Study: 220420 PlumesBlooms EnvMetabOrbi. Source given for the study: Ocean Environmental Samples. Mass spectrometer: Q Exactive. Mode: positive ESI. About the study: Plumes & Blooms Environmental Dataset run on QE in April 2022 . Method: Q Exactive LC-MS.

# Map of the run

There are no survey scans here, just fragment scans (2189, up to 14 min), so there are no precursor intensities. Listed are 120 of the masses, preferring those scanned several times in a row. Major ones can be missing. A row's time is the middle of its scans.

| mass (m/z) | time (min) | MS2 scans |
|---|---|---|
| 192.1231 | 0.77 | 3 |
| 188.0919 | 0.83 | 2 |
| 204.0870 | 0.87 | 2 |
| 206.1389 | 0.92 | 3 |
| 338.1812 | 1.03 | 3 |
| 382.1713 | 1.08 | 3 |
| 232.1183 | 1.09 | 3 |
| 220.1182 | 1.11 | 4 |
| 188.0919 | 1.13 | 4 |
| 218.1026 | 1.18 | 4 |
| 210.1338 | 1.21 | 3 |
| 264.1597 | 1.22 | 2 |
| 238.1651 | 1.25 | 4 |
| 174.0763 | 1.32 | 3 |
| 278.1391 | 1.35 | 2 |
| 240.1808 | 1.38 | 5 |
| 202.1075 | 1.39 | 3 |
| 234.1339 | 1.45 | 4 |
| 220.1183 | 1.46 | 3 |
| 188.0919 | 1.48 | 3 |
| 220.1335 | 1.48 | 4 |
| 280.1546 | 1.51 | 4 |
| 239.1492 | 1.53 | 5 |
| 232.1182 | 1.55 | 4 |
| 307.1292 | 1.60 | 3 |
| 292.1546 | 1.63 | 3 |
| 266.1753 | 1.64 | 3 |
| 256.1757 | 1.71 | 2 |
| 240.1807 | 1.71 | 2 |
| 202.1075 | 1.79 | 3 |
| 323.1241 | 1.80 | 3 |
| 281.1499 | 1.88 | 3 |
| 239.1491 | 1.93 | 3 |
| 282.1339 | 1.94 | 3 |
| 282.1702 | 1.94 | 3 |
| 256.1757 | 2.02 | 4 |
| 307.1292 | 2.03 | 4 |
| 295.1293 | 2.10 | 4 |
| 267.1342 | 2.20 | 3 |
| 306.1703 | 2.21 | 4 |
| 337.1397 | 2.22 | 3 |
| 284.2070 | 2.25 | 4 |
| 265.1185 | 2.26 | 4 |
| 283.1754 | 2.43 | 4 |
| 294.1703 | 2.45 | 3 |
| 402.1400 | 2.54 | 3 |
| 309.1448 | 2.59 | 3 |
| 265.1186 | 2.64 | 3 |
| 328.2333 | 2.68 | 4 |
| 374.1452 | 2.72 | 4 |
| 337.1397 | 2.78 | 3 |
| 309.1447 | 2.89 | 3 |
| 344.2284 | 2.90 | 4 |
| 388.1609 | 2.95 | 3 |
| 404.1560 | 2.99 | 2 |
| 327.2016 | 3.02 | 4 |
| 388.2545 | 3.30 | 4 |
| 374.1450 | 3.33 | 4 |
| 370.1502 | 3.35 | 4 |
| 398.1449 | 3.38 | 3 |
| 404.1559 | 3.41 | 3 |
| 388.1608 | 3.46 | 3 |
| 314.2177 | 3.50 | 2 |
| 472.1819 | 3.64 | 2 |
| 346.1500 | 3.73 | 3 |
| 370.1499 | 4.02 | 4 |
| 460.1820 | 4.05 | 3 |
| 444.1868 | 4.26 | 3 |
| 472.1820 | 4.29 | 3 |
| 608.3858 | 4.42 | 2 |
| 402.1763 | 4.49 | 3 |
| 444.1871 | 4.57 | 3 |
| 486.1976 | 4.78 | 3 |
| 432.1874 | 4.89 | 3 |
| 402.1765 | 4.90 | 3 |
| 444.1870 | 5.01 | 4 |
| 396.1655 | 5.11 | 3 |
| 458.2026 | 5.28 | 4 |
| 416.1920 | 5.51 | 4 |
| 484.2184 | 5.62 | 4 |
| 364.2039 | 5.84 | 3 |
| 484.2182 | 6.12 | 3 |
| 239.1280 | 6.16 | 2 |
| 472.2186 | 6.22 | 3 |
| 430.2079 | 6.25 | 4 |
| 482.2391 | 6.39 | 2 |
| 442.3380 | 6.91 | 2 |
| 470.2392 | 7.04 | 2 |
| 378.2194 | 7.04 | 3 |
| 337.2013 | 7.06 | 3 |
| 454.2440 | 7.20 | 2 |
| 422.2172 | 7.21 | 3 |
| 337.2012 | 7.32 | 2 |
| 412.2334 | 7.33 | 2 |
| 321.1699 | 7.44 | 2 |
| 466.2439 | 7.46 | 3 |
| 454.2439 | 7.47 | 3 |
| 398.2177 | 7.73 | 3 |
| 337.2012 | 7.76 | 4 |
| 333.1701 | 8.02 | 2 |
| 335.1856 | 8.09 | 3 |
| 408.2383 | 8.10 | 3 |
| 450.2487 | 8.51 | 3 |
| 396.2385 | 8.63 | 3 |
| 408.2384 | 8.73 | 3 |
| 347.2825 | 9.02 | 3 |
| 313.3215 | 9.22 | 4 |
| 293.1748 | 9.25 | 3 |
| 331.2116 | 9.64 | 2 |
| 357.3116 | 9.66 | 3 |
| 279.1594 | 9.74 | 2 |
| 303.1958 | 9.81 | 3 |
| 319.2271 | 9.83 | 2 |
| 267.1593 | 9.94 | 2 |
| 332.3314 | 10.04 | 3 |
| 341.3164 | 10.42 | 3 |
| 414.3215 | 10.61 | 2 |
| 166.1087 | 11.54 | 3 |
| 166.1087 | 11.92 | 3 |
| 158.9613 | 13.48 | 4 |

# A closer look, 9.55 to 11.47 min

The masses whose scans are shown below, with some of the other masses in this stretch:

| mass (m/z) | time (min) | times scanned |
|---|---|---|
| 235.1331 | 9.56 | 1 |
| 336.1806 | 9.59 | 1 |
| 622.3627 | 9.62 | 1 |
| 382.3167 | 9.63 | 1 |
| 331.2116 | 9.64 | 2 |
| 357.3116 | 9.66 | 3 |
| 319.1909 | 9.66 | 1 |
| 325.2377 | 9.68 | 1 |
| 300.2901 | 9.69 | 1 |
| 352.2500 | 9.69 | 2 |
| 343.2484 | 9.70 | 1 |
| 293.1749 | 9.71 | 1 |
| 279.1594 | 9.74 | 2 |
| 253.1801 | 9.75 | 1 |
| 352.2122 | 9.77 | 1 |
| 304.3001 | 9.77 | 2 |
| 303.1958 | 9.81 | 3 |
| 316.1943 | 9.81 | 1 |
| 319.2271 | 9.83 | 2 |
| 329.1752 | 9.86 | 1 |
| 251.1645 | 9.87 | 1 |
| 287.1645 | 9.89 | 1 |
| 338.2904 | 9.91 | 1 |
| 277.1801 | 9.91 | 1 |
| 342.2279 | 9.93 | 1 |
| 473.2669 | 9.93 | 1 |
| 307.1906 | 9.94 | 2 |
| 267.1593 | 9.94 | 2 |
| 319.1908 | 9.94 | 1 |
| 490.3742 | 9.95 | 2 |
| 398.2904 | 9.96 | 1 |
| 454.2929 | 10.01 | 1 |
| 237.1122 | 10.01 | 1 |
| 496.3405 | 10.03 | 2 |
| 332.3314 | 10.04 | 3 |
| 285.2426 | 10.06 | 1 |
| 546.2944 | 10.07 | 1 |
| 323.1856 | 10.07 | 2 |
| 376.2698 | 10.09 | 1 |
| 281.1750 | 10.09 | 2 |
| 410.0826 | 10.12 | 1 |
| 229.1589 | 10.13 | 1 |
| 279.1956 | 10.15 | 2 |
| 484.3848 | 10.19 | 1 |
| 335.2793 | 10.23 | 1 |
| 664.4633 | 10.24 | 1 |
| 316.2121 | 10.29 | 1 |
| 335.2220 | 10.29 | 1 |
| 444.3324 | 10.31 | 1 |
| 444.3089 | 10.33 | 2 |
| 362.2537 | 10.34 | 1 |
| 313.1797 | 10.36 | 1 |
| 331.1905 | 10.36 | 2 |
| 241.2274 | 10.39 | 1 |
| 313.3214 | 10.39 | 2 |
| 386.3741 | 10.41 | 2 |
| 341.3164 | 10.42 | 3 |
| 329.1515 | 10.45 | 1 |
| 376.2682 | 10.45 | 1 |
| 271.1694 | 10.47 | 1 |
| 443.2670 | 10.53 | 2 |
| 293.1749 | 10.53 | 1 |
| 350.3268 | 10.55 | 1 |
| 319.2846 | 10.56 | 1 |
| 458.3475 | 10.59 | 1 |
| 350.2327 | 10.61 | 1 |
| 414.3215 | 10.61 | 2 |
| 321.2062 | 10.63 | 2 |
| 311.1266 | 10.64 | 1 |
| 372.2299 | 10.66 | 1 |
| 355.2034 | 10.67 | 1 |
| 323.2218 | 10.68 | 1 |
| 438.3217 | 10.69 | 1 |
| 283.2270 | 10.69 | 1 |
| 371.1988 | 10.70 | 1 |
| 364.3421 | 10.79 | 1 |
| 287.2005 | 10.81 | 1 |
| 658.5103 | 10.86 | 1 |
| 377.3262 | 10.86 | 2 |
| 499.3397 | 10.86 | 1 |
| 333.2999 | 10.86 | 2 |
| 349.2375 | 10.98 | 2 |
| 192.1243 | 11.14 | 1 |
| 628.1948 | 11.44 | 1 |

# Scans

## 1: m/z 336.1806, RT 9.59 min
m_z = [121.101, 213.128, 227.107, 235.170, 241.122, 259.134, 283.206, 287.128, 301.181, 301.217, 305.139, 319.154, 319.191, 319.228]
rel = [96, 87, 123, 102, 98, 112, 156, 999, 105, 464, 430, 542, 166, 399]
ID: Ion C18H26NO5+, likely [M+NH4]+ of C18H22O5; structure open. Estimated probability 0.99.
Fragment ions: 121.101 C9H13+; 213.128 C15H17O+ (C3H9NO4 lost); 227.107 C15H15O2+; 235.170 C15H23O2+ (C3H3NO3 lost); 241.122 C16H17O2+; 259.134 C16H19O3+ (C2H7NO2 lost); 287.128 C17H19O4+; 305.139 C17H21O5+ (CH5N lost); 319.154 C18H23O5+ (NH3 lost)

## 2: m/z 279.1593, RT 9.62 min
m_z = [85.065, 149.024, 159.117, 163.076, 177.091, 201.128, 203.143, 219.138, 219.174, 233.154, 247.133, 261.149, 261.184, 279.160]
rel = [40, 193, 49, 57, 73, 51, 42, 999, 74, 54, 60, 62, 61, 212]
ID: Ion formula C16H23O4+; adduct and structure open. Estimated probability 1.00.
Fragment ions: 149.024 C8H5O3+ (C8H18O lost); 159.117 C12H15+ (C4H8O4 lost); 163.076 C10H11O2+ (C6H12O2 lost); 177.091 C11H13O2+ (C5H10O2 lost); 201.128 C14H17O+ (C2H6O3 lost); 203.143 C14H19O+ (C2H4O3 lost); 219.138 C14H19O2+ (C2H4O2 lost); 233.154 C15H21O2+ (CH2O2 lost); 247.133 C15H19O3+ (CH4O lost); 261.149 C16H21O3+ (H2O lost); 279.160 C16H23O4+ (precursor)

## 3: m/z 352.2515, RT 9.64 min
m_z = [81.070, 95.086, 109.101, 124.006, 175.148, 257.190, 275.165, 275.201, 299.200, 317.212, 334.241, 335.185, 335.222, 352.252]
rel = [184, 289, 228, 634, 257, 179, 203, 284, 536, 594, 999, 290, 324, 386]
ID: Ion formula probably C17H38NO4S+. Estimated probability 0.64.
Fragment ions: 81.070 C6H9+; 95.086 C7H11+; 109.101 C8H13+; 124.006 C2H6NO3S+; 175.148 C13H19+; 334.241 C17H36NO3S+ (H2O lost); 352.252 C17H38NO4S+ (precursor)

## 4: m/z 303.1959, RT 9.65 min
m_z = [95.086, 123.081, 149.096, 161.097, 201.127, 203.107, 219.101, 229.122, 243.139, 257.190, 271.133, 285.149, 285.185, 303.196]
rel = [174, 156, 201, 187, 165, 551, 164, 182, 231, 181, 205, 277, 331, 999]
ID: Ion formula C19H27O3+; adduct and structure open. Estimated probability 1.00.
Fragment ions: 95.086 C7H11+; 123.081 C8H11O+ (C11H16O2 lost); 149.096 C10H13O+ (C9H14O2 lost); 161.097 C11H13O+ (C8H14O2 lost); 201.127 C14H17O+ (C5H10O2 lost); 203.107 C13H15O2+ (C6H12O lost); 219.101 C13H15O3+ (C6H12 lost); 229.122 C15H17O2+ (C4H10O lost); 243.139 C16H19O2+ (C3H8O lost); 257.190 C18H25O+ (CH2O2 lost); 285.185 C19H25O2+ (H2O lost); 303.196 C19H27O3+ (precursor)

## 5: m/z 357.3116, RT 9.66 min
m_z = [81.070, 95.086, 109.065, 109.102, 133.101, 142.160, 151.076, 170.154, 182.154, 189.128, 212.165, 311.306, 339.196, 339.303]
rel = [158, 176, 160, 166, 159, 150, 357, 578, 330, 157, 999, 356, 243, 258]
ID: Ion C20H41N2O3+, likely [M+H]+ of C20H40N2O3; structure open. Estimated probability 0.83.
Fragment ions: 81.070 C6H9+; 95.086 C7H11+; 109.065 C7H9O+; 109.102 C8H13+; 133.101 C10H13+; 142.160 C9H20N+; 151.076 C9H11O2+; 170.154 C10H20NO+ (C10H21NO2 lost); 182.154 C11H20NO+ (C9H21NO2 lost); 189.128 C13H17O+; 212.165 C12H22NO2+ (C8H19NO lost); 311.306 C19H39N2O+ (CH2O2 lost)

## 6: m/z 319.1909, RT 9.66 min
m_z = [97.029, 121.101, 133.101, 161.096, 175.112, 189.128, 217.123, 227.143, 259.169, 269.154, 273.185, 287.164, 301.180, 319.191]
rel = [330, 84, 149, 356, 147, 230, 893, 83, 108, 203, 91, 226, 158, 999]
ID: Ion formula C19H27O4+; adduct and structure open. Estimated probability 1.00.
Fragment ions: 97.029 C5H5O2+; 121.101 C9H13+ (C10H14O4 lost); 133.101 C10H13+ (C9H14O4 lost); 161.096 C11H13O+ (C8H14O3 lost); 175.112 C12H15O+ (C7H12O3 lost); 189.128 C13H17O+ (C6H10O3 lost); 217.123 C14H17O2+ (C5H10O2 lost); 227.143 C16H19O+ (C3H8O3 lost); 259.169 C17H23O2+ (C2H4O2 lost); 269.154 C18H21O2+; 273.185 C18H25O2+ (CH2O2 lost); 287.164 C18H23O3+ (CH4O lost); 301.180 C19H25O3+ (H2O lost); 319.191 C19H27O4+ (precursor)

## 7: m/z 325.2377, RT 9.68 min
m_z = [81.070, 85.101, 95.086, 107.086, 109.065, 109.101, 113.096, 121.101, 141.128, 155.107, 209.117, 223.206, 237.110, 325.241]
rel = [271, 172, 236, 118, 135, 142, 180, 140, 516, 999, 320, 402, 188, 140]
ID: Ion formula probably C19H33O4+. Estimated probability 0.88.
Fragment ions: 81.070 C6H9+; 85.101 C6H13+; 95.086 C7H11+; 107.086 C8H11+; 109.065 C7H9O+; 109.101 C8H13+; 113.096 C7H13O+; 121.101 C9H13+; 141.128 C9H17O+ (C10H16O3 lost); 155.107 C9H15O2+ (C10H18O2 lost); 209.117 C12H17O3+ (C7H16O lost); 223.206 C15H27O+ (C4H6O3 lost); 325.241 C19H33O4+ (precursor)

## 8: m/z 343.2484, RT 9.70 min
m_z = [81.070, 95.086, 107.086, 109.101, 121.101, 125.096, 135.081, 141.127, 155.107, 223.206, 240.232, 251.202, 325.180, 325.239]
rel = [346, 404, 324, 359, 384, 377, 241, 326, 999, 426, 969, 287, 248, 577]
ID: A weak lead: MG 16:2;O, C19H34O5, [M+H]+. Estimated probability 0.52.
Fragment ions: 81.070 C6H9+; 95.086 C7H11+; 107.086 C8H11+; 109.101 C8H13+; 121.101 C9H13+; 125.096 C8H13O+; 135.081 C9H11O+; 141.127 C9H17O+; 155.107 C9H15O2+ (C10H20O3 lost); 223.206 C15H27O+ (C4H8O4 lost); 251.202 C16H27O2+ (C3H8O3 lost)

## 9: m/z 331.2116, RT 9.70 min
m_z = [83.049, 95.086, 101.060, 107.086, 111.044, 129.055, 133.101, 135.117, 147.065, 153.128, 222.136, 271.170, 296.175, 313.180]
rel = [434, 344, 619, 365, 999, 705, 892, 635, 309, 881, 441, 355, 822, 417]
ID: Ion C17H31O6+, likely [M+H]+ of C17H30O6; structure open. Estimated probability 0.97. Likely class: Fatty Acyls.
Fragment ions: 83.049 C5H7O+; 95.086 C7H11+; 101.060 C5H9O2+; 107.086 C8H11+; 111.044 C6H7O2+; 129.055 C6H9O3+; 133.101 C10H13+; 135.117 C10H15+ (C7H16O6 lost); 147.065 C6H11O4+ (C11H20O2 lost); 153.128 C10H17O+ (C7H14O5 lost)

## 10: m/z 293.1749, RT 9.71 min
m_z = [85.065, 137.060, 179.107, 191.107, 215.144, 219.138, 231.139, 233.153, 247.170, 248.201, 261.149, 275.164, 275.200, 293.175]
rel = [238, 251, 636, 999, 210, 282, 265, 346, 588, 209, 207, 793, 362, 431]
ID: Ion formula C17H25O4+; adduct and structure open. Possibly formed in the source. Estimated probability 1.00.
Fragment ions: 85.065 C5H9O+; 137.060 C8H9O2+ (C9H16O2 lost); 179.107 C11H15O2+ (C6H10O2 lost); 191.107 C12H15O2+ (C5H10O2 lost); 215.144 C15H19O+ (C2H6O3 lost); 219.138 C14H19O2+ (C3H6O2 lost); 231.139 C15H19O2+ (C2H6O2 lost); 233.153 C15H21O2+ (C2H4O2 lost); 247.170 C16H23O2+ (CH2O2 lost); 261.149 C16H21O3+ (CH4O lost); 275.164 C17H23O3+ (H2O lost); 293.175 C17H25O4+ (precursor)

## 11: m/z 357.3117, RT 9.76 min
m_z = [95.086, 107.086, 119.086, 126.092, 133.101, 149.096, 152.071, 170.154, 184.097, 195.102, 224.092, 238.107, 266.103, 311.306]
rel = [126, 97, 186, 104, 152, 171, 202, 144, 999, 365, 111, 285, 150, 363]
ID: Ion C20H41N2O3+, likely [M+H]+ of C20H40N2O3; structure open. This scan alone may not settle the call. Estimated probability 0.90.
Fragment ions: 95.086 C7H11+; 107.086 C8H11+; 119.086 C9H11+; 126.092 C7H12NO+; 133.101 C10H13+; 149.096 C10H13O+; 152.071 C8H10NO2+; 170.154 C10H20NO+ (C10H21NO2 lost); 184.097 C9H14NO3+; 195.102 C11H15O3+; 311.306 C19H39N2O+ (CH2O2 lost)

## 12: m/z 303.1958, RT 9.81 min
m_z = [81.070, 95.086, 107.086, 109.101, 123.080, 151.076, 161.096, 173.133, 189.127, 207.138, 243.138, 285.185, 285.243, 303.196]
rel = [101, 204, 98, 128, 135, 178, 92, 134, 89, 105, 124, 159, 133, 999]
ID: Ion formula C19H27O3+; adduct and structure open. Estimated probability 1.00.
Fragment ions: 81.070 C6H9+; 95.086 C7H11+; 107.086 C8H11+ (C11H16O3 lost); 109.101 C8H13+ (C11H14O3 lost); 123.080 C8H11O+ (C11H16O2 lost); 151.076 C9H11O2+ (C10H16O lost); 161.096 C11H13O+ (C8H14O2 lost); 173.133 C13H17+ (C6H10O3 lost); 189.127 C13H17O+ (C6H10O2 lost); 207.138 C13H19O2+ (C6H8O lost); 243.138 C16H19O2+ (C3H8O lost); 285.185 C19H25O2+ (H2O lost); 303.196 C19H27O3+ (precursor)

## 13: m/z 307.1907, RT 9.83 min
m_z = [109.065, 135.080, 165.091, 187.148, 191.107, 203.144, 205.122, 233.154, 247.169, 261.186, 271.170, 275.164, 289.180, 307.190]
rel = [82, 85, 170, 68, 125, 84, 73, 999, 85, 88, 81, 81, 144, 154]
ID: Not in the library, but it fragments like 9a-hydroxy-3,4a,5-trimethyl-5,6,7,8,8a,9-hexahydro-4H-benzo[f][1]benzofuran-2-one (CC1=C2CC3(C)C(C)CCCC3CC2(O)OC1=O) offset by +56.0262 = +C3H4O. (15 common, 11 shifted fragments) So [M+H]+ of C18H26O4. Treat the relationship as a lead only.
Fragment ions: 109.065 C7H9O+ (C11H18O3 lost); 135.080 C9H11O+ (C9H16O3 lost); 165.091 C10H13O2+ (C8H14O2 lost); 187.148 C14H19+ (C4H8O4 lost); 191.107 C12H15O2+ (C6H12O2 lost); 203.144 C14H19O+ (C4H8O3 lost); 205.122 C13H17O2+ (C5H10O2 lost); 233.154 C15H21O2+ (C3H6O2 lost); 261.186 C17H25O2+ (CH2O2 lost); 271.170 C18H23O2+ (2 H2O lost); 289.180 C18H25O3+ (H2O lost); 307.190 C18H27O4+ (precursor)

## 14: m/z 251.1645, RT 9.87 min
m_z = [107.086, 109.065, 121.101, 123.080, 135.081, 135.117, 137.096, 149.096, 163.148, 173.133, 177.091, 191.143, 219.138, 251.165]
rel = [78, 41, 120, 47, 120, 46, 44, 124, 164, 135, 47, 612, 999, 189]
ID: Ion C15H23O3+, likely [M+H]+ of C15H22O3; structure open. Estimated probability 0.96.
Fragment ions: 107.086 C8H11+ (C7H12O3 lost); 109.065 C7H9O+ (C8H14O2 lost); 121.101 C9H13+ (C6H10O3 lost); 123.080 C8H11O+ (C7H12O2 lost); 135.081 C9H11O+ (C6H12O2 lost); 135.117 C10H15+ (C5H8O3 lost); 137.096 C9H13O+ (C6H10O2 lost); 149.096 C10H13O+ (C5H10O2 lost); 163.148 C12H19+ (C3H4O3 lost); 173.133 C13H17+ (C2H6O3 lost); 177.091 C11H13O2+ (C4H10O lost); 191.143 C13H19O+ (C2H4O2 lost); 219.138 C14H19O2+ (CH4O lost); 251.165 C15H23O3+ (precursor)

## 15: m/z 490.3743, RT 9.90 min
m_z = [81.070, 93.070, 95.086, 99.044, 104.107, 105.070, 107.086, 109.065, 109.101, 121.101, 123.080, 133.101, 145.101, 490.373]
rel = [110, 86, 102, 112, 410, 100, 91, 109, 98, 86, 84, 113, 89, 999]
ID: Tentatively LDGCC 16:0, CCCCCCCCCCCCCCCC(=O)OCC(O)COC(OCC[N+](C)(C)C)C(=O)[O-] or a related isomer (C26H51NO7, [M+H]+). This scan alone may not settle the call. Estimated probability 0.65.
Fragment ions: 81.070 C6H9+; 93.070 C7H9+; 95.086 C7H11+; 99.044 C5H7O2+; 104.107 C5H14NO+; 105.070 C8H9+; 107.086 C8H11+; 109.065 C7H9O+; 109.101 C8H13+; 121.101 C9H13+; 123.080 C8H11O+; 133.101 C10H13+; 145.101 C11H13+; 490.373 C26H52NO7+ (precursor)

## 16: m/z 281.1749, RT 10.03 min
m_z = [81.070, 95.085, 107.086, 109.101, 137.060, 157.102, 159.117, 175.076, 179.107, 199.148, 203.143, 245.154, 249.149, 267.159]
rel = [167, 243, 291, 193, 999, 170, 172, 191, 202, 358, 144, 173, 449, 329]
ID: Ion C16H25O4+, likely [M+H]+ of C16H24O4; structure open. Estimated probability 0.81.
Fragment ions: 81.070 C6H9+; 95.085 C7H11+ (C9H14O4 lost); 107.086 C8H11+ (C8H14O4 lost); 109.101 C8H13+ (C8H12O4 lost); 137.060 C8H9O2+ (C8H16O2 lost); 159.117 C12H15+ (C4H10O4 lost); 179.107 C11H15O2+ (C5H10O2 lost); 199.148 C15H19+; 203.143 C14H19O+ (C2H6O3 lost); 245.154 C16H21O2+ (2 H2O lost); 249.149 C15H21O3+ (CH4O lost); 267.159 C15H23O4+ (CH2 lost)

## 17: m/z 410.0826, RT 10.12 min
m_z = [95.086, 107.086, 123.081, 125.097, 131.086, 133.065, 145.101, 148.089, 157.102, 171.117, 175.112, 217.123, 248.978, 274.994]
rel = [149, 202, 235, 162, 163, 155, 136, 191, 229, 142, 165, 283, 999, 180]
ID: Low-mass fragments fit 171.117 C13H15+, 157.102 C12H13+, 145.101 C11H13+, 131.086 C10H11+, 125.097 C8H13O+, 123.081 C8H11O+, 107.086 C8H11+, 95.086 C7H11+. No confident formula. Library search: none.

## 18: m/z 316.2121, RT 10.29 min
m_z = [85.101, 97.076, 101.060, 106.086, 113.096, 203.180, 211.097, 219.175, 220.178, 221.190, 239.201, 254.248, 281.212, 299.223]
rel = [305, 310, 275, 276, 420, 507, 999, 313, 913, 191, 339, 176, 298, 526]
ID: Ion formula probably C16H30NO5+. This scan alone may not settle the call. Some main peaks are unassigned, so the spectrum may be mixed.

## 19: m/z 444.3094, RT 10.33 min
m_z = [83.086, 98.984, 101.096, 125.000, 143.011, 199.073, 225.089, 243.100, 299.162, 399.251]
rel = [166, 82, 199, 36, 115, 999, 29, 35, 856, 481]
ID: Ion C20H47NO7P+, likely [M+NH4]+ of C20H43O7P; structure open. Estimated probability 0.85.
Ranked candidates for C20H43O7P [M+NH4]+: CCCCCCOCCOP(=O)(OCCOCCCC)OCCOCCCC (in silico): 0.10; not listed: 0.90
Fragment ions: 83.086 C6H11+; 98.984 H4O4P+; 101.096 C6H13O+; 143.011 C2H8O5P+; 199.073 C6H16O5P+; 299.162 C12H28O6P+ (C8H19NO lost); 399.251 C18H40O7P+ (C2H7N lost)

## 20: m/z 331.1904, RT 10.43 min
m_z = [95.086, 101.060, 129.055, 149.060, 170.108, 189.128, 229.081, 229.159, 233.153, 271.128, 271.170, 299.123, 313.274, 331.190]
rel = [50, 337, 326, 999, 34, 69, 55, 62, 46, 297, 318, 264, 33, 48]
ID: Ion C20H27O4+, likely [M+H]+ of C20H26O4; structure open. Estimated probability 0.71.
Ranked candidates for C20H26O4 [M+H]+: COC(=O)C1(C)CCCC2(C)c3cc(OC(C)=O)ccc3CCC12: 0.08; COC(=O)C1(C)CCCC2(C)c3cc(O)c(C=O)c(C)c3CCC12: 0.05; not listed: 0.87
Fragment ions: 95.086 C7H11+; 101.060 C5H9O2+; 129.055 C6H9O3+; 149.060 C9H9O2+ (C11H18O2 lost); 189.128 C13H17O+ (C7H10O3 lost); 229.159 C16H21O+ (C4H6O3 lost); 233.153 C15H21O2+ (C5H6O2 lost); 271.170 C18H23O2+ (C2H4O2 lost); 331.190 C20H27O4+ (precursor)

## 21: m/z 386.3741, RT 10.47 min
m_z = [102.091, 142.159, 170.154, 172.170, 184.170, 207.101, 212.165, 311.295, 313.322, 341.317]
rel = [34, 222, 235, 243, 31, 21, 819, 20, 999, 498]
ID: Ion formula probably C22H48N3O2+. Estimated probability 0.85.
Fragment ions: 142.159 C9H20N+; 170.154 C10H20NO+; 172.170 C10H22NO+; 212.165 C12H22NO2+; 313.322 C19H41N2O+ (C3H7NO lost); 341.317 C20H41N2O2+ (C2H7N lost)

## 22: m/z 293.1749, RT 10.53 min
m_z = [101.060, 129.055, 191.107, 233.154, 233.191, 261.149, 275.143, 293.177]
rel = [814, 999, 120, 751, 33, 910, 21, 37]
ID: Ion C17H25O4+, likely [M+H]+ of C17H24O4; structure open. Estimated probability 1.00.
Ranked candidates for C17H24O4 [M+H]+: COC(=O)CCCC(=O)c1cc(C(C)C)c(OC)cc1C: 0.11; methyl 5-(4-ethoxy-2,3,6-trimethylphenyl)-5-oxopentanoate, CCOc1cc(C)c(C(=O)CCCC(=O)OC)c(C)c1C: 0.06; not listed: 0.83
Fragment ions: 101.060 C5H9O2+ (C12H16O2 lost); 129.055 C6H9O3+ (C11H16O lost); 191.107 C12H15O2+ (C5H10O2 lost); 233.154 C15H21O2+ (C2H4O2 lost); 261.149 C16H21O3+ (CH4O lost); 293.177 C17H25O4+ (precursor)

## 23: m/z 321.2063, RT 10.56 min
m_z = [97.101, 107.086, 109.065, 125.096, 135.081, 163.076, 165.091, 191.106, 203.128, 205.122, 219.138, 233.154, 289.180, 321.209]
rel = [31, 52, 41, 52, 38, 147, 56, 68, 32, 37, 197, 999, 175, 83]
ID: Ion formula C19H29O4+; adduct and structure open. Estimated probability 0.99.
Fragment ions: 107.086 C8H11+; 109.065 C7H9O+; 125.096 C8H13O+ (C11H16O3 lost); 163.076 C10H11O2+ (C9H18O2 lost); 165.091 C10H13O2+ (C9H16O2 lost); 191.106 C12H15O2+ (C7H14O2 lost); 219.138 C14H19O2+ (C5H10O2 lost); 233.154 C15H21O2+ (C4H8O2 lost); 289.180 C18H25O3+ (CH4O lost); 321.209 C19H29O4+ (precursor)

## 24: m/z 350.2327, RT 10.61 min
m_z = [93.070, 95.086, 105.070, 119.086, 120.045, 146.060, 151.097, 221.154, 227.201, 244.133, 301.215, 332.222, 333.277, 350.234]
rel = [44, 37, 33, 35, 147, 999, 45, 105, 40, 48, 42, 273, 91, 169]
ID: Ion formula C20H32NO4+; adduct and structure open. Estimated probability 0.99.
Fragment ions: 93.070 C7H9+; 120.045 C7H6NO+; 146.060 C9H8NO+; 151.097 C6H15O4+ (C14H17N lost); 221.154 C14H21O2+ (C6H11NO2 lost); 227.201 C14H27O2+ (C6H5NO2 lost); 332.222 C20H30NO3+ (H2O lost); 350.234 C20H32NO4+ (precursor)

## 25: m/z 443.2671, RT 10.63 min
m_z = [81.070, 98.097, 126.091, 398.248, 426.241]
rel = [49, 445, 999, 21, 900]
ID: Neutral losses: NH3 to 426.241. Ranked ion formulas (unconfirmed): C27H36N2NaO2+, score 0.58. If right, neutral C27H36N2O2, [M+Na]+. If C27H36N2NaO2+: fragment formulas: 426.241 C27H33NNaO2+, 126.091 C7H12NO+, 98.097 C6H12N+, 81.070 C6H9+. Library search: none.

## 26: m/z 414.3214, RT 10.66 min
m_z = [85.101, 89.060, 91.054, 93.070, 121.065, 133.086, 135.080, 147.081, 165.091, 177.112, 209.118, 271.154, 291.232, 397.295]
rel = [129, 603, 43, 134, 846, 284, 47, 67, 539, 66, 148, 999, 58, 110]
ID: Ion C23H44NO5+, likely [M+NH4]+ of C23H40O5; structure open. Estimated probability 0.99.
Fragment ions: 85.101 C6H13+; 91.054 C7H7+; 93.070 C7H9+; 121.065 C8H9O+; 135.080 C9H11O+; 147.081 C10H11O+; 165.091 C10H13O2+; 209.118 C12H17O3+; 271.154 C14H23O5+ (C9H21N lost); 397.295 C23H41O5+ (NH3 lost)

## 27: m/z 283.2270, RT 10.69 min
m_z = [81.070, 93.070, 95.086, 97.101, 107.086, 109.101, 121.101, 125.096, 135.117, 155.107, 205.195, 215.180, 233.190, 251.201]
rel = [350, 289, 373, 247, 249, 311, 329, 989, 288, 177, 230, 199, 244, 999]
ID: A weak lead: FA 16:2;O methyl ester, C17H30O3, [M+H]+. Estimated probability 0.83.
Fragment ions: 81.070 C6H9+; 93.070 C7H9+ (C10H22O3 lost); 95.086 C7H11+ (C10H20O3 lost); 97.101 C7H13+ (C10H18O3 lost); 107.086 C8H11+ (C9H20O3 lost); 109.101 C8H13+ (C9H18O3 lost); 121.101 C9H13+ (C8H18O3 lost); 125.096 C8H13O+ (C9H18O2 lost); 135.117 C10H15+ (C7H16O3 lost); 155.107 C9H15O2+ (C8H16O lost); 205.195 C15H25+ (C2H6O3 lost); 215.180 C16H23+; 233.190 C16H25O+; 251.201 C16H27O2+ (CH4O lost)

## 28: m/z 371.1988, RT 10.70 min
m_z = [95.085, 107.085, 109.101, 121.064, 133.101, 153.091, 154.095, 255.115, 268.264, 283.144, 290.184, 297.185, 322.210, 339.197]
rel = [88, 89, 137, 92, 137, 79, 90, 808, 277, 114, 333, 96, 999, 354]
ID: Ion formula probably C21H32KO3+. Another ion of the same compound would help confirm this. Some main peaks are unassigned, so the spectrum may be mixed.

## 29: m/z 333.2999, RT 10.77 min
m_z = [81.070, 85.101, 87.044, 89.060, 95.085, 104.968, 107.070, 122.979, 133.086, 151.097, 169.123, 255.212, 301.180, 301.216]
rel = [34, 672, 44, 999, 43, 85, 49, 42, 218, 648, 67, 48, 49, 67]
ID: Tentatively 2-[2-(2-tridecoxyethoxy)ethoxy]ethanol, CCCCCCCCCCCCCOCCOCCOCCO or a related isomer (C19H40O4, [M+H]+). Estimated probability 0.60. Likely class: Organooxygen compounds.
Fragment ions: 85.101 C6H13+; 87.044 C4H7O2+; 95.085 C7H11+; 107.070 C4H11O3+; 151.097 C6H15O4+ (C13H26 lost); 169.123 C10H17O2+

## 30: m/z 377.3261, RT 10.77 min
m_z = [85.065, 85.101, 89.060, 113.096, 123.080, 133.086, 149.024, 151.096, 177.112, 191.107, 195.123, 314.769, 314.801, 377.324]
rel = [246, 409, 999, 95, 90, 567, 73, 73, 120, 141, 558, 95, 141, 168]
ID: Tentatively 2-[2-[2-(2-tridecoxyethoxy)ethoxy]ethoxy]ethanol, CCCCCCCCCCCCCOCCOCCOCCOCCO or a related isomer (C21H44O5, [M+H]+). Estimated probability 0.58. Likely class: Organooxygen compounds.
Fragment ions: 85.065 C5H9O+; 85.101 C6H13+; 113.096 C7H13O+; 123.080 C8H11O+; 151.096 C6H15O4+; 195.123 C8H19O5+ (C13H26 lost); 377.324 C21H45O5+ (precursor)

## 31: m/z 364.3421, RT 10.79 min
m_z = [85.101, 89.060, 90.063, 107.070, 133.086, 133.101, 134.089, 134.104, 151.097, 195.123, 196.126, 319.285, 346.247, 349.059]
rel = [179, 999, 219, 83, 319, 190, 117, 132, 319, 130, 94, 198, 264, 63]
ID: Ion C20H46NO4+, likely [M+NH4]+ of C20H42O4; structure open. Estimated probability 0.88. Likely class: Organooxygen compounds.
Ranked candidates for C20H42O4 [M+NH4]+: 2-[2-(2-tetradecoxyethoxy)ethoxy]ethanol, CCCCCCCCCCCCCCOCCOCCOCCO: 0.52; not listed: 0.48
Fragment ions: 85.101 C6H13+; 107.070 C4H11O3+; 133.101 C10H13+; 151.097 C6H15O4+; 319.285 C18H39O4+ (C2H7N lost)

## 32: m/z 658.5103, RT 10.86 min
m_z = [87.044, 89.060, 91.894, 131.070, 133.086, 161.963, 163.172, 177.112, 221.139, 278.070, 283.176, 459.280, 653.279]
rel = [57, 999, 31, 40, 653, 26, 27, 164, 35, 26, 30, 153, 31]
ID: Ion C33H72NO11+, likely [M+NH4]+ of C33H68O11; structure open. Estimated probability 0.78. Likely class: Organooxygen compounds.
Ranked candidates for C33H68O11 [M+NH4]+: C13-Alcohol-10-ethoxylate, CCCCCCCCCCCCCOCCOCCOCCOCCOCCOCCOCCOCCOCCOCCO: 0.23; CCCCCCCCCCCC(C)OCCOCCOCCOCCOCCOCCOCCOCCOCCOCCO: 0.20; CC(C)CCCCCCCCCCOCCOCCOCCOCCOCCOCCOCCOCCOCCOCCO: 0.05; not listed: 0.52
Fragment ions: 87.044 C4H7O2+; 89.060 C4H9O2+; 131.070 C6H11O3+; 133.086 C6H13O3+; 177.112 C8H17O4+; 459.280 C20H43O11+ (C13H29N lost)

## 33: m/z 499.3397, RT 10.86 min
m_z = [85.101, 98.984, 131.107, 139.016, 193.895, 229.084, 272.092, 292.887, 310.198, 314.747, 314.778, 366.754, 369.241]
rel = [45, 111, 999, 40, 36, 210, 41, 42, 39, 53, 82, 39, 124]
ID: Ion formula probably C24H52O8P+. Estimated probability 0.54. Likely class: Organic phosphoric acids and derivatives.
Fragment ions: 85.101 C6H13+; 98.984 H4O4P+; 131.107 C7H15O2+; 229.084 C7H18O6P+; 369.241 C17H38O6P+ (C7H14O2 lost)

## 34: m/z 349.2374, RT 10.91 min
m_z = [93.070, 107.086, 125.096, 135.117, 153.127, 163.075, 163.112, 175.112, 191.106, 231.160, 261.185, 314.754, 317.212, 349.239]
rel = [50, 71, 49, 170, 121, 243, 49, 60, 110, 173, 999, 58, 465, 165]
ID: Ion C21H33O4+, likely [M+H]+ of C21H32O4; structure open. Estimated probability 0.89.
Fragment ions: 93.070 C7H9+; 107.086 C8H11+; 125.096 C8H13O+; 135.117 C10H15+; 153.127 C10H17O+ (C11H16O3 lost); 163.075 C10H11O2+ (C11H22O2 lost); 163.112 C11H15O+ (C10H18O3 lost); 175.112 C12H15O+ (C9H18O3 lost); 191.106 C12H15O2+ (C9H18O2 lost); 231.160 C12H23O4+ (C9H10 lost); 261.185 C17H25O2+ (C4H8O2 lost); 317.212 C20H29O3+ (CH4O lost); 349.239 C21H33O4+ (precursor)

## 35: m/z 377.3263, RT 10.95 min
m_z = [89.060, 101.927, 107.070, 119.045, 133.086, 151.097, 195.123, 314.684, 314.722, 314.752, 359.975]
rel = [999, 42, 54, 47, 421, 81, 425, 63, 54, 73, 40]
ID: Ion C21H45O5+, likely [M+H]+ of C21H44O5; structure open. Estimated probability 0.96. Likely class: Organooxygen compounds.
Ranked candidates for C21H44O5 [M+H]+: 2-[2-[2-(2-tridecoxyethoxy)ethoxy]ethoxy]ethanol, CCCCCCCCCCCCCOCCOCCOCCOCCO: 0.46; 2-[2-[2-[2-(11-methyldodecoxy)ethoxy]ethoxy]ethoxy]ethanol, CC(C)CCCCCCCCCCOCCOCCOCCOCCO: 0.03; not listed: 0.51
Fragment ions: 107.070 C4H11O3+; 151.097 C6H15O4+; 195.123 C8H19O5+ (C13H26 lost)

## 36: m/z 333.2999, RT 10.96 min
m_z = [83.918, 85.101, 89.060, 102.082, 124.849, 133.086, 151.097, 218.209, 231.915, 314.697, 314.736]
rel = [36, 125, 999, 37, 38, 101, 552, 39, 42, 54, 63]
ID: Tentatively 2-[2-(2-tridecoxyethoxy)ethoxy]ethanol, CCCCCCCCCCCCCOCCOCCOCCO or a related isomer (C19H40O4, [M+H]+). Estimated probability 0.60. Likely class: Organooxygen compounds.
Fragment ions: 85.101 C6H13+; 151.097 C6H15O4+ (C13H26 lost)

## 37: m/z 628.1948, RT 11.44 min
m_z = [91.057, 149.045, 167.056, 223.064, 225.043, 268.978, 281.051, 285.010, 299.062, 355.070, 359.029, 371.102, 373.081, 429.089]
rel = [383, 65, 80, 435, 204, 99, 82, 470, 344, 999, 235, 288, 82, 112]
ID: Reads as siloxane background ion. Estimated probability 0.95.

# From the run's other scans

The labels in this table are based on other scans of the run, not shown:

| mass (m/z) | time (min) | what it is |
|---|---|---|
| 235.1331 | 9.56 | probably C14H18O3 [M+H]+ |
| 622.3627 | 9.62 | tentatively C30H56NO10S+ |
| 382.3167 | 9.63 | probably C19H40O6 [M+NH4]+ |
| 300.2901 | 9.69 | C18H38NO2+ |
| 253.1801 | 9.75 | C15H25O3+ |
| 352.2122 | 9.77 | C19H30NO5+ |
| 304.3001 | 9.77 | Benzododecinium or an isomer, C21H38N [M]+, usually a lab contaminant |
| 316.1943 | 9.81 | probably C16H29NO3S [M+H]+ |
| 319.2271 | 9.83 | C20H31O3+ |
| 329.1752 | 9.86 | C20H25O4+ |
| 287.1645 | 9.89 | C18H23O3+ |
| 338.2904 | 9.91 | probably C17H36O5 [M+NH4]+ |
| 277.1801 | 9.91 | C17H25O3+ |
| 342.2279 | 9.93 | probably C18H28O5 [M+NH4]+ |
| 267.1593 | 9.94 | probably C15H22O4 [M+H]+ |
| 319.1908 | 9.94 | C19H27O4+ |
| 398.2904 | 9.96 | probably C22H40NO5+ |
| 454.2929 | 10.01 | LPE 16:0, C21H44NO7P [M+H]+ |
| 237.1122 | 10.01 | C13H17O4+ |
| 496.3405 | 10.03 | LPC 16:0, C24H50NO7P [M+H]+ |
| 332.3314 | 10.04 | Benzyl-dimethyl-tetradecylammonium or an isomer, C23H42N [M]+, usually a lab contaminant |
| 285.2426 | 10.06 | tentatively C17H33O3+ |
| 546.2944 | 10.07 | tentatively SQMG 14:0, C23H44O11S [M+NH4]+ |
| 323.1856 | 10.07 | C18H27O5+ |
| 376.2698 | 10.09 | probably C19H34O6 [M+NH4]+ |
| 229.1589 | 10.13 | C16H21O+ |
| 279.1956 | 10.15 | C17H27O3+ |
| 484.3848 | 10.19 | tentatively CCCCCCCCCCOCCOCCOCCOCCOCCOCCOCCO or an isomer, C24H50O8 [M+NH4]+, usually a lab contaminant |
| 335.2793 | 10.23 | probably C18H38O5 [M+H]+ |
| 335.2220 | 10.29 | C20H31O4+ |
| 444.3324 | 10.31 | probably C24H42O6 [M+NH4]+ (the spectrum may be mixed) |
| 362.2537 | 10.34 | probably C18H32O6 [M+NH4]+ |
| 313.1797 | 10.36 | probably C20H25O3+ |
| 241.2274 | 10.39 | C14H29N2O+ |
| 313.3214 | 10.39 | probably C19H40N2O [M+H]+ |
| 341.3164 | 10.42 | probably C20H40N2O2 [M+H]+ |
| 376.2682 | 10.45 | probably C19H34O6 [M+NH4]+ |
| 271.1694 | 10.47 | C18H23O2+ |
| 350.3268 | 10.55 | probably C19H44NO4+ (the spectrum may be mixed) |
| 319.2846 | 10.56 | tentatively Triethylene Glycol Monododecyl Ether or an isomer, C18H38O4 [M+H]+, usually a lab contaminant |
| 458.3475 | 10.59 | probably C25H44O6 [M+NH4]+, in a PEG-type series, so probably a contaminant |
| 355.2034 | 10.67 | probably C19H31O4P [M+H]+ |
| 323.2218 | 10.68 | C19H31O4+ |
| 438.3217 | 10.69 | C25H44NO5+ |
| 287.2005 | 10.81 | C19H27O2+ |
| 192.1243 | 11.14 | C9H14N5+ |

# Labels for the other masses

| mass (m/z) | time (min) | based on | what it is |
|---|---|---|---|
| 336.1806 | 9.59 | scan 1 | probably C18H22O5 [M+NH4]+ |
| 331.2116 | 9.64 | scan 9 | probably C17H30O6 [M+H]+ |
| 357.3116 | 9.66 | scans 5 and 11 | probably C20H40N2O3 [M+H]+ |
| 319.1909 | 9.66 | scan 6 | C19H27O4+ |
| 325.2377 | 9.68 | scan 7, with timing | probably [M+H-H2O]+ of the molecule that gives 343.2484 (tentatively MG 16:2;O) |
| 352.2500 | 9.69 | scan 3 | tentatively C17H38NO4S+ |
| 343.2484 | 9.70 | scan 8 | tentatively MG 16:2;O, C19H34O5 [M+H]+ |
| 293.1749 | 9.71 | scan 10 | C17H25O4+ |
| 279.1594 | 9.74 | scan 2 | C16H23O4+ |
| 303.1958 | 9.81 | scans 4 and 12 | C19H27O3+ |
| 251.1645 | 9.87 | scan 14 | probably C15H22O3 [M+H]+ |
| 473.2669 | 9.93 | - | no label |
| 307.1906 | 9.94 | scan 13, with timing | probably [M+H-H2O]+ of the molecule that gives 342.2279 (C18H28O5) |
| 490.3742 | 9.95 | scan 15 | tentatively LDGCC 16:0 or an isomer, C26H51NO7 [M+H]+ |
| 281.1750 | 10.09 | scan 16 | probably C16H24O4 [M+H]+ |
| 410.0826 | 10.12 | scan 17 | no label |
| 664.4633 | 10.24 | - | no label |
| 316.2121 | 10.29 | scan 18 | tentatively C16H30NO5+ (the spectrum may be mixed) |
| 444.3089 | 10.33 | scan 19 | probably C20H43O7P [M+NH4]+ |
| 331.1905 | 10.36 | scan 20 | probably C20H26O4 [M+H]+ |
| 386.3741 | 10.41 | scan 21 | tentatively C22H48N3O2+ |
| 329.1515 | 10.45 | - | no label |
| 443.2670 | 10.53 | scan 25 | no label |
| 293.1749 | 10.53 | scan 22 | probably C17H24O4 [M+H]+ |
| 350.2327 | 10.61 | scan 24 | C20H32NO4+ |
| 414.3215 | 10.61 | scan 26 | probably C23H40O5 [M+NH4]+, in a PEG-type series, so probably a contaminant |
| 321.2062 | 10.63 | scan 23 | C19H29O4+ |
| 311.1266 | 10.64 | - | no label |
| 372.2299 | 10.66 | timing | probably [M+NH4]+ of the molecule that gives 355.2034 (C19H31O4P) |
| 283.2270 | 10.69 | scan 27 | tentatively FA 16:2;O methyl ester, C17H30O3 [M+H]+ |
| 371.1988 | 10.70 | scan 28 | tentatively C21H32KO3+ (the spectrum may be mixed) |
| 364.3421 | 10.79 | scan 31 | probably C20H42O4 [M+NH4]+ |
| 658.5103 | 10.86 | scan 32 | probably C33H68O11 [M+NH4]+ |
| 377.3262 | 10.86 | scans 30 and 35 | tentatively 2-[2-[2-(2-tridecoxyethoxy)ethoxy]ethoxy]ethanol or an isomer, C21H44O5 [M+H]+, usually a lab contaminant |
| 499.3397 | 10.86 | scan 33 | tentatively C24H52O8P+ |
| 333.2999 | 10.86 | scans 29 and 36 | tentatively 2-[2-(2-tridecoxyethoxy)ethoxy]ethanol or an isomer, C19H40O4 [M+H]+, usually a lab contaminant |
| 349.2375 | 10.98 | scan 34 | probably C21H32O4 [M+H]+ |
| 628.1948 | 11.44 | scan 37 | probably a siloxane background ion |

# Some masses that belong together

- At 9.70 min, 2 masses probably come from one molecule, tentatively MG 16:2;O (C19H34O5): 343.2484 [M+H]+ and 325.2377 [M+H-H2O]+.
- At 9.93 min, 2 masses probably come from one molecule, C18H28O5: 342.2279 [M+NH4]+ and 307.1906 [M+H-H2O]+.
- At 10.67 min, 2 masses probably come from one molecule, C19H31O4P: 355.2034 [M+H]+ and 372.2299 [M+NH4]+.